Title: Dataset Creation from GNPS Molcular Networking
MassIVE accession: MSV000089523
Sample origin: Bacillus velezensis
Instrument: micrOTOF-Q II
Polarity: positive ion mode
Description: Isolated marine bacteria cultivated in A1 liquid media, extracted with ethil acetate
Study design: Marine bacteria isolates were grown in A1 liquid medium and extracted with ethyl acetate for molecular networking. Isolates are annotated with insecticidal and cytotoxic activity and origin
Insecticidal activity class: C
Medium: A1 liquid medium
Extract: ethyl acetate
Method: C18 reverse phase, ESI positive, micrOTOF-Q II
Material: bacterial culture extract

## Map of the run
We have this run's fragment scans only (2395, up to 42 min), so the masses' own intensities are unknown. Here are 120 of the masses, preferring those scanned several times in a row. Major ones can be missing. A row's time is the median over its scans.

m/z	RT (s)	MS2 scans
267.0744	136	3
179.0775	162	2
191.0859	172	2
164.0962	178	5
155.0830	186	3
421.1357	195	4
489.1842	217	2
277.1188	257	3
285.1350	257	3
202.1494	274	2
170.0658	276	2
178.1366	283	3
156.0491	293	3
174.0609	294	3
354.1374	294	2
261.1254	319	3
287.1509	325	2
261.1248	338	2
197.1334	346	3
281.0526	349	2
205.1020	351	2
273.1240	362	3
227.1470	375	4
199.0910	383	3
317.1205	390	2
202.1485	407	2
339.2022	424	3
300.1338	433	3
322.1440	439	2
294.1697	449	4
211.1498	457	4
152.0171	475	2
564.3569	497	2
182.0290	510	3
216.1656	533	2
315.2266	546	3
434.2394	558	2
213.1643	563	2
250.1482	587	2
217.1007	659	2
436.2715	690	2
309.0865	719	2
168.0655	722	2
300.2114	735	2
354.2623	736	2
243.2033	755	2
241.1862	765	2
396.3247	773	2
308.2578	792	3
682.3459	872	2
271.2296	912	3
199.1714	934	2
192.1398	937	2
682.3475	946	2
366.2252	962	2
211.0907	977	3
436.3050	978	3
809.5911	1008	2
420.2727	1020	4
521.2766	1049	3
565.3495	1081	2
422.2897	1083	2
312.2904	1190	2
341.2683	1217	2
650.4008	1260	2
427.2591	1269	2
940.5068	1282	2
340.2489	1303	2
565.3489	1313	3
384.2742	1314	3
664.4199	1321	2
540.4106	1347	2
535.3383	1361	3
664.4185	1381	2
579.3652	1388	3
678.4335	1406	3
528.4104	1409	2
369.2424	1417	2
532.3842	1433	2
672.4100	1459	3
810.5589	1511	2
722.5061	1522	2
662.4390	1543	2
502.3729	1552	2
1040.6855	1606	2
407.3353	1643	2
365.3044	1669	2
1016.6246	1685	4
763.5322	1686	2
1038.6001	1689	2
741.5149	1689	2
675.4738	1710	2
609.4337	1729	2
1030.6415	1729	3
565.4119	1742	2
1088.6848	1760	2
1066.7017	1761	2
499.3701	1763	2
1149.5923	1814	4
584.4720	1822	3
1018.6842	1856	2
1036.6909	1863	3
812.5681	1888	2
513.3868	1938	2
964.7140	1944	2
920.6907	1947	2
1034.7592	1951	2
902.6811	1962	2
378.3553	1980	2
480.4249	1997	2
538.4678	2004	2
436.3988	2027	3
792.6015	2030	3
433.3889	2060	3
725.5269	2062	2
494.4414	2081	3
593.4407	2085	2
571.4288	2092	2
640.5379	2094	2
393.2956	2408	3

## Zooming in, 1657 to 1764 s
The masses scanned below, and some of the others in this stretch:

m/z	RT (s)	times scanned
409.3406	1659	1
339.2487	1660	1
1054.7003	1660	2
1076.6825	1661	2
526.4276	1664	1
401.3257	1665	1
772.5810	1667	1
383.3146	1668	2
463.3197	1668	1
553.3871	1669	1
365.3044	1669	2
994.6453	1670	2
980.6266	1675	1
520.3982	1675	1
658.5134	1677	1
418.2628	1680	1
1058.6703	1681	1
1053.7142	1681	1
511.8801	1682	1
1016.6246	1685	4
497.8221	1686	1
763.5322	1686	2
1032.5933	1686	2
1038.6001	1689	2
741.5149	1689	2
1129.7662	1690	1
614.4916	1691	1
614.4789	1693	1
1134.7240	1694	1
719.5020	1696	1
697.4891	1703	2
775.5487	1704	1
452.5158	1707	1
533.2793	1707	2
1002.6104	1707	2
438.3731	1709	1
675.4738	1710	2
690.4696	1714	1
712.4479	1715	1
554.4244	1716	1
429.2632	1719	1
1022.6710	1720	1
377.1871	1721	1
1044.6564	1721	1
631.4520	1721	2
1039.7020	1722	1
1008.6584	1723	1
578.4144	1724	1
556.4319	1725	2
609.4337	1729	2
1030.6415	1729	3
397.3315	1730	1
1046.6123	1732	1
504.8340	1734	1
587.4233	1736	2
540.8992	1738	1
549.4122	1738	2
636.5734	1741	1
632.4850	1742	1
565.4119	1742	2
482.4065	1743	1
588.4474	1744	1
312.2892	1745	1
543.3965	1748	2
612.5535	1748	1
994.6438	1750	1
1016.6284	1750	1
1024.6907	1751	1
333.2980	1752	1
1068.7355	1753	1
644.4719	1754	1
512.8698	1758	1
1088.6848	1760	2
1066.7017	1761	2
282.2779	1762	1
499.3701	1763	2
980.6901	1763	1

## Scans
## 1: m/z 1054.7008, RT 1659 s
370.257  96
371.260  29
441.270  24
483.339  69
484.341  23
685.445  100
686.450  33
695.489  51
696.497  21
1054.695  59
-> Best ion formula, uncertain: C53H96N7O14+. This ion alone may not settle the call. (p = 0.61)

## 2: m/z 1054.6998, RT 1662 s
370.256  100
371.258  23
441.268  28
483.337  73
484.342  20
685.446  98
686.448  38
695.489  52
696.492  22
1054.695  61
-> Best ion formula, uncertain: C53H96N7O14+. This ion alone may not settle the call. (p = 0.65)

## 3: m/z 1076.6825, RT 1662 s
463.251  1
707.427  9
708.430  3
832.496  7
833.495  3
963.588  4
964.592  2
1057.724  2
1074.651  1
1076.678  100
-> Best ion formula, uncertain: C53H95N7NaO14+. This ion alone may not settle the call. (p = 0.72)

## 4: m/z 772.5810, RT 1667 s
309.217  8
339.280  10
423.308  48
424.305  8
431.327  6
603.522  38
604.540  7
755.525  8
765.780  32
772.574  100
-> Unassigned.

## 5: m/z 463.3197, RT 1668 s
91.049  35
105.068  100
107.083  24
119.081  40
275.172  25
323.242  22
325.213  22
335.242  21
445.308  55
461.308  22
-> Losses from the precursor: H2O to 445.308. Formula candidates: C26H43N2O5+ 0.36; C23H47N2O5S+ 0.30.

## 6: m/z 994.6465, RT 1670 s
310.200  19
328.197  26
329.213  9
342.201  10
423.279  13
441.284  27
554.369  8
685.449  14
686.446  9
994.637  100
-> Likely formula C50H87N7O13 ([M+H]+, ion C50H88N7O13+). (p = 0.76) Class: Peptidomimetics.

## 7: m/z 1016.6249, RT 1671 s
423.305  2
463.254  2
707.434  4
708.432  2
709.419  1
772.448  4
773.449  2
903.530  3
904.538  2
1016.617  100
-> Likely formula C50H87N7O13 ([M+Na]+, ion C50H87N7NaO13+). (p = 0.75). Class: Peptidomimetics.
Chance of each structure for C50H87N7O13 [M+Na]+:
- 0.19 Lipopeptide NO, CC(C)CCCCCCC1CC(=O)NC(CCC(=O)O)C(=O)NC(CC(C)C)C(=O)NC(CC(C)C)C(=O)NC(C(C)C)C(=O)NC(CC(=O)O)C(=O)NC(CC(C)C)C(=O)NC(CC(C)C)C(=O)O1
- 0.07 CCCCCCCCCC1CC(=O)NC(CCC(=O)O)C(=O)NC(CC(C)C)C(=O)NC(CC(C)C)C(=O)NC(C(C)C)C(=O)NC(CC(=O)O)C(=O)NC(CC(C)C)C(=O)NC(CC(C)C)C(=O)O1
- 0.74 not listed

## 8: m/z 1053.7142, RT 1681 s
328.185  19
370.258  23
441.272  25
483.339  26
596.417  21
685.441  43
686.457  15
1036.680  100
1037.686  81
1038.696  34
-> Likely formula C53H93N7O13 ([M+NH4]+, ion C53H97N8O13+). (p = 0.79). Class: Peptidomimetics.
Peaks:
- 1036.680 = C53H94N7O13+ (loss of NH3)
- 1037.686 = C52H93N8O13+ (loss of CH4)
Chance of each structure for C53H93N7O13 [M+NH4]+:
- 0.07 Surfactin C, CC(C)CCCCCCCCCC1CC(O)=NC(CCC(=O)O)C(O)=NC(CC(C)C)C(O)=NC(CC(C)C)C(O)=NC(C(C)C)C(O)=NC(CC(=O)O)C(O)=NC(CC(C)C)C(O)=NC(CC(C)C)C(=O)O1
- 0.06 [Ile7]-surfactin, CCC(C)C1NC(=O)C(CC(C)C)NC(=O)C(CC(=O)O)NC(=O)C(C(C)C)NC(=O)C(CC(C)C)NC(=O)C(CC(C)C)NC(=O)C(CCC(=O)O)NC(=O)CC(CCCCCCCCCC(C)C)OC1=O
- 0.04 Pumilacidin B, CC(C)CCCCCCCCCC1CC(=O)NC(CCC(=O)O)C(=O)NC(CC(C)C)C(=O)NC(CC(C)C)C(=O)NC(CC(C)C)C(=O)NC(CC(=O)O)C(=O)NC(CC(C)C)C(=O)NC(C(C)C)C(=O)O1
- 0.04 CCCCCCCCCCCC1CC(=O)NC(CCC(=O)OC)C(=O)NC(CC(C)C)C(=O)NC(CC(C)C)C(=O)NC(C(C)C)C(=O)NC(CC(=O)O)C(=O)NC(CC(C)C)C(=O)NC(CC(C)C)C(=O)O1
- 0.79 not listed

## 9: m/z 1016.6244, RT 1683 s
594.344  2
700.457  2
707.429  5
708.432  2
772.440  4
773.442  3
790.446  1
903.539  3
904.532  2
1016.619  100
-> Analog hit: Surfactin B | CC(C)CCCCCCCCC1CC(=O)NC(CCC(=O)O)C(=O)NC(CC(C)C)C(=O)NC(CC(C)C)C(=O)NC(C(C)C)C(=O)NC(CC(=O)O)C(=O)NC(CC(C)C)C(=O)NC(CC(C)C)C(=O)O1 | [M+Na]+ | delta -28.0313 | -C2H4. 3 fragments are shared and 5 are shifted. Formula C50H87N7O13, [M+Na]+. Treat the relationship as a lead only.

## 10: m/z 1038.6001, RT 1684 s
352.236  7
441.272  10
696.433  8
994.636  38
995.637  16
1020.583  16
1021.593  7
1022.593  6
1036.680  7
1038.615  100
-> This mass peaks at the same time as that of scan 7, and the two masses fit one molecule, C50H87N7O13, as [M+Na]+ there and [M+2Na-H]+ here. Without that clue: Losses from the precursor: H2O to 1020.583.

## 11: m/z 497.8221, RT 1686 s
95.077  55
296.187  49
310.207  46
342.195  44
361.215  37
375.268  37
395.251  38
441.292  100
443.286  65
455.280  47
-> Unassigned.

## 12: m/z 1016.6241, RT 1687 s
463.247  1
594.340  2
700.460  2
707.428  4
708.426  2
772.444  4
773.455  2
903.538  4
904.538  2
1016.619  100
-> Best ion formula, uncertain: C50H87N7NaO13+. A better scan would help confirm this. (p = 0.77).
Chance of each structure for C50H87N7O13 [M+Na]+:
- 0.10 Lipopeptide NO, CC(C)CCCCCCC1CC(=O)NC(CCC(=O)O)C(=O)NC(CC(C)C)C(=O)NC(CC(C)C)C(=O)NC(C(C)C)C(=O)NC(CC(=O)O)C(=O)NC(CC(C)C)C(=O)NC(CC(C)C)C(=O)O1
- 0.06 CCCCCCCCCC1CC(=O)NC(CCC(=O)O)C(=O)NC(CC(C)C)C(=O)NC(CC(C)C)C(=O)NC(C(C)C)C(=O)NC(CC(=O)O)C(=O)NC(CC(C)C)C(=O)NC(CC(C)C)C(=O)O1
- 0.84 not listed

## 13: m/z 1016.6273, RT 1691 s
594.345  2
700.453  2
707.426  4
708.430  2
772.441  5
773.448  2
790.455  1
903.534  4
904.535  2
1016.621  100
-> Best ion formula, uncertain: C50H87N7NaO13+. A better scan would help confirm this. (p = 0.75).
Chance of each structure for C50H87N7O13 [M+Na]+:
- 0.10 Lipopeptide NO, CC(C)CCCCCCC1CC(=O)NC(CCC(=O)O)C(=O)NC(CC(C)C)C(=O)NC(CC(C)C)C(=O)NC(C(C)C)C(=O)NC(CC(=O)O)C(=O)NC(CC(C)C)C(=O)NC(CC(C)C)C(=O)O1
- 0.06 CCCCCCCCCC1CC(=O)NC(CCC(=O)O)C(=O)NC(CC(C)C)C(=O)NC(CC(C)C)C(=O)NC(C(C)C)C(=O)NC(CC(=O)O)C(=O)NC(CC(C)C)C(=O)NC(CC(C)C)C(=O)O1
- 0.84 not listed

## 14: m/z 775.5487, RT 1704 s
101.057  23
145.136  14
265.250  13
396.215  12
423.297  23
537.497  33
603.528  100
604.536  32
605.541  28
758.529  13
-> Best ion formula, uncertain: C42H80O10P+.
Peaks:
- 265.250 = C18H33O+

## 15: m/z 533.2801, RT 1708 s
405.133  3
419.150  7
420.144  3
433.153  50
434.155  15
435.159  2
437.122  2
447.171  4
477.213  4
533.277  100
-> Level 2: 2-Anilino-3-methyl-6-(dibutylamino)fluoran | C35H36N2O3 | [M+H]+ | CCCCN(CCCC)c1ccc2c(c1)Oc1cc(C)c(Nc3ccccc3)cc1C21OC(=O)c2ccccc21. (Benzopyrans).
Peaks:
- 433.153 = C28H21N2O3+
- 447.171 = C29H23N2O3+ (loss of C6H14)
- 477.213 = C31H29N2O3+ (loss of C4H8)
- 533.277 = C35H37N2O3+ precursor

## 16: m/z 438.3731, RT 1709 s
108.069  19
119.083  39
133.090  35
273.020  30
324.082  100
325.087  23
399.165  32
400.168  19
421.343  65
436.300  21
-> Losses from the precursor: NH3 to 421.343.

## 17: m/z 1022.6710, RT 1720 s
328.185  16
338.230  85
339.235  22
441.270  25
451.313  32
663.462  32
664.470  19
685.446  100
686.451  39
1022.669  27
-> The ion is C52H92N7O13+. This ion alone may not settle the call. (p = 0.93)

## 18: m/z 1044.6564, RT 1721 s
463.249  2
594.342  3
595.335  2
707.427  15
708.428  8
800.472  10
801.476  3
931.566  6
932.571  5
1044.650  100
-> Likely Surfactin B, CC(C)CCCCCCCCC1CC(=O)NC(CCC(=O)O)C(=O)NC(CC(C)C)C(=O)NC(CC(C)C)C(=O)NC(C(C)C)C(=O)NC(CC(=O)O)C(=O)NC(CC(C)C)C(=O)NC(CC(C)C)C(=O)O1 or a close isomer (C52H91N7O13, [M+Na]+). (p = 0.82). Class: Peptidomimetics.
Chance of each structure for C52H91N7O13 [M+Na]+:
- 0.07 Surfactin B, CC(C)CCCCCCCCC1CC(=O)NC(CCC(=O)O)C(=O)NC(CC(C)C)C(=O)NC(CC(C)C)C(=O)NC(C(C)C)C(=O)NC(CC(=O)O)C(=O)NC(CC(C)C)C(=O)NC(CC(C)C)C(=O)O1
- 0.05 CCC(C)C1NC(=O)C(CC(C)C)NC(=O)C(CC(=O)O)NC(=O)C(C(C)C)NC(=O)C(CC(C)C)NC(=O)C(CC(C)C)NC(=O)C(CCC(=O)O)NC(=O)CC(CCCCCCCCC(C)C)OC1=O
- 0.05 Surfactin, CCCCCCCCCCCC1CC(=O)NC(CCC(=O)O)C(=O)NC(CC(C)C)C(=O)NC(CC(C)C)C(=O)NC(C(C)C)C(=O)NC(CC(=O)O)C(=O)NC(CC(C)C)C(=O)NC(CC(C)C)C(=O)O1
- 0.05 CCC(C)CCCCCCCC1CC(=O)NC(CCC(=O)O)C(=O)NC(CC(C)C)C(=O)NC(CC(C)C)C(=O)NC(C(C)C)C(=O)NC(CC(=O)O)C(=O)NC(CC(C)C)C(=O)NC(CC(C)C)C(=O)O1
- 0.03 CC(C)CCCCCCCCCC1CC(=O)NC(CC(=O)O)C(=O)NC(CC(C)C)C(=O)NC(CC(C)C)C(=O)NC(C(C)C)C(=O)NC(C(C)C)C(=O)NC(CCC(=O)O)C(=O)NC(CC(C)C)C(=O)O1
- 0.75 not listed

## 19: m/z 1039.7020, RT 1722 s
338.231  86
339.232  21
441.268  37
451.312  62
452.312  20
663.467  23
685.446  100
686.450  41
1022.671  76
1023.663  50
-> Likely Surfactin B, CC(C)CCCCCCCCC1CC(=O)NC(CCC(=O)O)C(=O)NC(CC(C)C)C(=O)NC(CC(C)C)C(=O)NC(C(C)C)C(=O)NC(CC(=O)O)C(=O)NC(CC(C)C)C(=O)NC(CC(C)C)C(=O)O1 or a close isomer (C52H91N7O13, [M+NH4]+). (p = 0.82). Class: Peptidomimetics.
Peaks:
- 1022.671 = C52H92N7O13+ (loss of NH3)
- 1023.663 = C51H91N8O13+ (loss of CH4)
Chance of each structure for C52H91N7O13 [M+NH4]+:
- 0.20 Surfactin B, CC(C)CCCCCCCCC1CC(=O)NC(CCC(=O)O)C(=O)NC(CC(C)C)C(=O)NC(CC(C)C)C(=O)NC(C(C)C)C(=O)NC(CC(=O)O)C(=O)NC(CC(C)C)C(=O)NC(CC(C)C)C(=O)O1
- 0.10 Surfactin, CCCCCCCCCCCC1CC(=O)NC(CCC(=O)O)C(=O)NC(CC(C)C)C(=O)NC(CC(C)C)C(=O)NC(C(C)C)C(=O)NC(CC(=O)O)C(=O)NC(CC(C)C)C(=O)NC(CC(C)C)C(=O)O1
- 0.08 CCC(C)C1NC(=O)C(CC(C)C)NC(=O)C(CC(=O)O)NC(=O)C(C(C)C)NC(=O)C(CC(C)C)NC(=O)C(CC(C)C)NC(=O)C(CCC(=O)O)NC(=O)CC(CCCCCCCCC(C)C)OC1=O
- 0.04 CCC(C)CCCCCCCC1CC(=O)NC(CCC(=O)O)C(=O)NC(CC(C)C)C(=O)NC(CC(C)C)C(=O)NC(C(C)C)C(=O)NC(CC(=O)O)C(=O)NC(CC(C)C)C(=O)NC(CC(C)C)C(=O)O1
- 0.04 CC(C)CCCCCCCCCC1CC(=O)NC(CC(=O)O)C(=O)NC(CC(C)C)C(=O)NC(CC(C)C)C(=O)NC(C(C)C)C(=O)NC(C(C)C)C(=O)NC(CCC(=O)O)C(=O)NC(CC(C)C)C(=O)O1
- 0.54 not listed

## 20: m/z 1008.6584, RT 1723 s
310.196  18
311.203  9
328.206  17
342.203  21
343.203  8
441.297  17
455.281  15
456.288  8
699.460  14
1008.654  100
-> Best ion formula, uncertain: C51H90N7O13+. A better scan would help confirm this. (p = 0.72)

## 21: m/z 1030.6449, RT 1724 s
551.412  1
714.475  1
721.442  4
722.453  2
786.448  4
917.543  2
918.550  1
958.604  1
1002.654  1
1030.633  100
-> Likely formula C51H89N7O13 ([M+Na]+, ion C51H89N7NaO13+). This ion alone may not settle the call. (p = 0.70)

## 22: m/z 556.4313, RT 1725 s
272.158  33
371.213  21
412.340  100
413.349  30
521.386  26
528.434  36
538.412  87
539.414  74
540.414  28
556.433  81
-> Losses from the precursor: CO to 528.434.

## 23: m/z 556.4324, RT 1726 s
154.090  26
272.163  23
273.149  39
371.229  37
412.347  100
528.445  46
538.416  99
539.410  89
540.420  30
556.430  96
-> Losses from the precursor: H2O to 538.416.

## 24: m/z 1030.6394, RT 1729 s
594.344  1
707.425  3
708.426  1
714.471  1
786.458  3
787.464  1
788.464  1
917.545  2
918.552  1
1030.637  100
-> [M+Na]+ of C51H89N7O13; a weak lead is CC(C)CCCCCCCCC1CC(=O)NC(CCC(=O)O)C(=O)NC(CC(C)C)C(=O)NC(CC(C)C)C(=O)NC(C(C)C)C(=O)NC(CC(=O)O)C(=O)NC(CC(C)C)C(=O)NC(C(C)C)C(=O)O1 or something close to it. This ion alone may not settle the call. (p = 0.50)

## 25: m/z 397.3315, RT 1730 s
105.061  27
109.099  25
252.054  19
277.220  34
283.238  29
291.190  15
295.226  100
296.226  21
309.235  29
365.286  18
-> Best ion formula, uncertain: C24H45O4+.

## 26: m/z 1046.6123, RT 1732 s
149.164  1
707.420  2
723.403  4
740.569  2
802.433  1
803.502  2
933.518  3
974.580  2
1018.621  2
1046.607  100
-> Elutes with scan 24, and the two masses fit one molecule, C51H89N7O13, as [M+Na]+ there and [M+K]+ here. That would make the ion C51H89KN7O13+.
Peaks:
- 1018.621 = C50H89KN7O12+ (loss of CO)
- 1046.607 = C51H89KN7O13+ precursor

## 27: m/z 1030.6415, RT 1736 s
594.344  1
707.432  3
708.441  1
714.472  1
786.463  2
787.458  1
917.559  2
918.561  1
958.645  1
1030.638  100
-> Likely formula C51H89N7O13 ([M+Na]+, ion C51H89N7NaO13+). This ion alone may not settle the call. (p = 0.75)

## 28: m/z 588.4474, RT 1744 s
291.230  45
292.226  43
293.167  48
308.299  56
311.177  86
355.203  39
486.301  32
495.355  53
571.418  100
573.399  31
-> Best ion formula, uncertain: C32H62NO8+. A better scan would help confirm this.

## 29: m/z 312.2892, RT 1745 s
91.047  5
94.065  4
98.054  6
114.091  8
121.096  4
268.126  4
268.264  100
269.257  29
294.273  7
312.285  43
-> The ion is C19H38NO2+. (p = 0.90).
Peaks:
- 94.065 = C6H8N+
- 114.091 = C6H12NO+
- 268.264 = C17H34NO+ (loss of C2H4O)
- 312.285 = C19H38NO2+ precursor

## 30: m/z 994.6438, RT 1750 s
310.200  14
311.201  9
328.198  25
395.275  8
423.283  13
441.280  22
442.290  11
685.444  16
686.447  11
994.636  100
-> Likely formula C50H87N7O13 ([M+H]+, ion C50H88N7O13+). (p = 0.77) Class: Peptidomimetics.

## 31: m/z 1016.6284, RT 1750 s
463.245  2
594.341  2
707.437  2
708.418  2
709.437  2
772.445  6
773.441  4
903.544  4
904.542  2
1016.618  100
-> Appears at about the same time as scan 30, and together they fit one molecule, C50H87N7O13, as [M+H]+ there and [M+Na]+ here. So this ion is probably C50H87N7NaO13+.

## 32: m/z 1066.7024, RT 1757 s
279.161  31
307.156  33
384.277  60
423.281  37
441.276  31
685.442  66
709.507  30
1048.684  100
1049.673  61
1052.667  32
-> Losses from the precursor: NH3 to 1049.673, H2O to 1048.684.

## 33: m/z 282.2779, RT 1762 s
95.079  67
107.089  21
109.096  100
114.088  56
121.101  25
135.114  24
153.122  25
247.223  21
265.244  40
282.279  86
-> Best ion formula, uncertain: C18H36NO+. A better scan would help confirm this. Some main peaks are unassigned, so the spectrum may be mixed.

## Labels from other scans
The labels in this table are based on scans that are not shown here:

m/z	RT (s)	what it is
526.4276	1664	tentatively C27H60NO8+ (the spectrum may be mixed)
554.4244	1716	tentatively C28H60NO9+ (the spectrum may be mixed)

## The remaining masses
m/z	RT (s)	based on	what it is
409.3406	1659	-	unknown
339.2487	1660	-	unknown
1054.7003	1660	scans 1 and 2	tentatively C53H96N7O14+
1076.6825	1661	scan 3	tentatively C53H95N7NaO14+
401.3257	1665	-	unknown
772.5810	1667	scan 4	unknown
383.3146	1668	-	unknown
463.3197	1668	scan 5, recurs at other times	unknown (perhaps background, or a peak's tail)
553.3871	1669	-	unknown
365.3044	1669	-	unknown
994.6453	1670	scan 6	probably C50H87N7O13 [M+H]+
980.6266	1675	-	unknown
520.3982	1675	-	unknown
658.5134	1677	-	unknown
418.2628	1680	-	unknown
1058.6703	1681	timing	probably [M+Na]+ of the molecule that gives 1053.7142 (C53H93N7O13)
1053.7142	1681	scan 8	probably C53H93N7O13 [M+NH4]+
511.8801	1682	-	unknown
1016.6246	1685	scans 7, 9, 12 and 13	probably C50H87N7O13 [M+Na]+
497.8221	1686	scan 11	unknown
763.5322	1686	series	probably a PEG-type polymer or detergent, one of a series with steps of C2H4O
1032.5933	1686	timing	probably [M+K]+ of the molecule that gives 1016.6246 (C50H87N7O13)
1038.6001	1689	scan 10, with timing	probably [M+2Na-H]+ of the molecule that gives 1016.6246 (C50H87N7O13)
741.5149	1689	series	probably a PEG-type polymer or detergent, one of a series with steps of C2H4O
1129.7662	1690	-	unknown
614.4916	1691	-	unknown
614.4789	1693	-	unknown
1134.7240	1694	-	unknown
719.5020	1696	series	probably a PEG-type polymer or detergent, one of a series with steps of C2H4O
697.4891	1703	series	probably a PEG-type polymer or detergent, one of a series with steps of C2H4O
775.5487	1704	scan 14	tentatively C42H80O10P+
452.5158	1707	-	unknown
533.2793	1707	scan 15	putatively 2-Anilino-3-methyl-6-(dibutylamino)fluoran, C35H36N2O3 [M+H]+, usually a lab contaminant
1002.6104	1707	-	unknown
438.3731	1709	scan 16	unknown
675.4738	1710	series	probably a PEG-type polymer or detergent, one of a series with steps of C2H4O
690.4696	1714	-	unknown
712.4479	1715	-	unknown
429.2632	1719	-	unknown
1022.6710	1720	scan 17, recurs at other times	probably C52H92N7O13+ (perhaps background, or a peak's tail)
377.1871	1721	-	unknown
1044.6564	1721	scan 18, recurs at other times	likely Surfactin B or an isomer, C52H91N7O13 [M+Na]+ (perhaps background, or a peak's tail)
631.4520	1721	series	probably a PEG-type polymer or detergent, one of a series with steps of C2H4O
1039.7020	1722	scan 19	likely Surfactin B or an isomer, C52H91N7O13 [M+NH4]+
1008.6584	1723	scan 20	tentatively C51H90N7O13+
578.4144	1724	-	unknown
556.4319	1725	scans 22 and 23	unknown
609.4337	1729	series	probably a PEG-type polymer or detergent, one of a series with steps of C2H4O
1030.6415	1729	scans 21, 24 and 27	tentatively CC(C)CCCCCCCCC1CC(=O)NC(CCC(=O)O)C(=O)NC(CC(C)C)C(=O)NC(CC(C)C)C(=O)NC(C(C)C)C(=O)NC(CC(=O)O)C(=O)NC(CC(C)C)C(=O)NC(C(C)C)C(=O)O1 or an isomer, C51H89N7O13 [M+Na]+
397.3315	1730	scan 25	tentatively C24H45O4+
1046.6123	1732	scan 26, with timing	probably [M+K]+ of the molecule that gives 1030.6415 (C51H89N7O13)
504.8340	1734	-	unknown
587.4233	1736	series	probably a PEG-type polymer or detergent, one of a series with steps of C2H4O
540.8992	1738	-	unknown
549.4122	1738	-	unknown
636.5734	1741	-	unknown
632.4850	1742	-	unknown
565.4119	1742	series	probably a PEG-type polymer or detergent, one of a series with steps of C2H4O
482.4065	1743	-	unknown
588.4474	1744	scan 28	tentatively C32H62NO8+
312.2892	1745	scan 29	C19H38NO2+
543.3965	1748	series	probably a PEG-type polymer or detergent, one of a series with steps of C2H4O
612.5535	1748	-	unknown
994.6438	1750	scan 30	probably C50H87N7O13 [M+H]+
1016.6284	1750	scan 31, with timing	probably [M+Na]+ of the molecule that gives 994.6438 (C50H87N7O13)
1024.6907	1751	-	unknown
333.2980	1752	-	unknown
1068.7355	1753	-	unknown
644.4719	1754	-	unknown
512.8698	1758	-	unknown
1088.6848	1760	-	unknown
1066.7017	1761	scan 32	unknown
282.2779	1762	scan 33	tentatively C18H36NO+ (the spectrum may be mixed)
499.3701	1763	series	probably a PEG-type polymer or detergent, one of a series with steps of C2H4O
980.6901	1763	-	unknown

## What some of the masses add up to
- At 1681 s, 2 masses probably come from one molecule, C53H93N7O13: 1053.7142 [M+NH4]+ and 1058.6703 [M+Na]+.
- At 1685 s, 3 masses probably come from one molecule, C50H87N7O13: 1016.6246 [M+Na]+, 1032.5933 [M+K]+ and 1038.6001 [M+2Na-H]+.
- At 1729 s, 2 masses probably come from one molecule, tentatively CC(C)CCCCCCCCC1CC(=O)NC(CCC(=O)O)C(=O)NC(CC(C)C)C(=O)NC(CC(C)C)C(=O)NC(C(C)C)C(=O)NC(CC(=O)O)C(=O)NC(CC(C)C)C(=O)NC(C(C)C)C(=O)O1 or an isomer (C51H89N7O13): 1030.6415 [M+Na]+ and 1046.6123 [M+K]+.
- At 1750 s, 2 masses probably come from one molecule, C50H87N7O13: 994.6438 [M+H]+ and 1016.6284 [M+Na]+.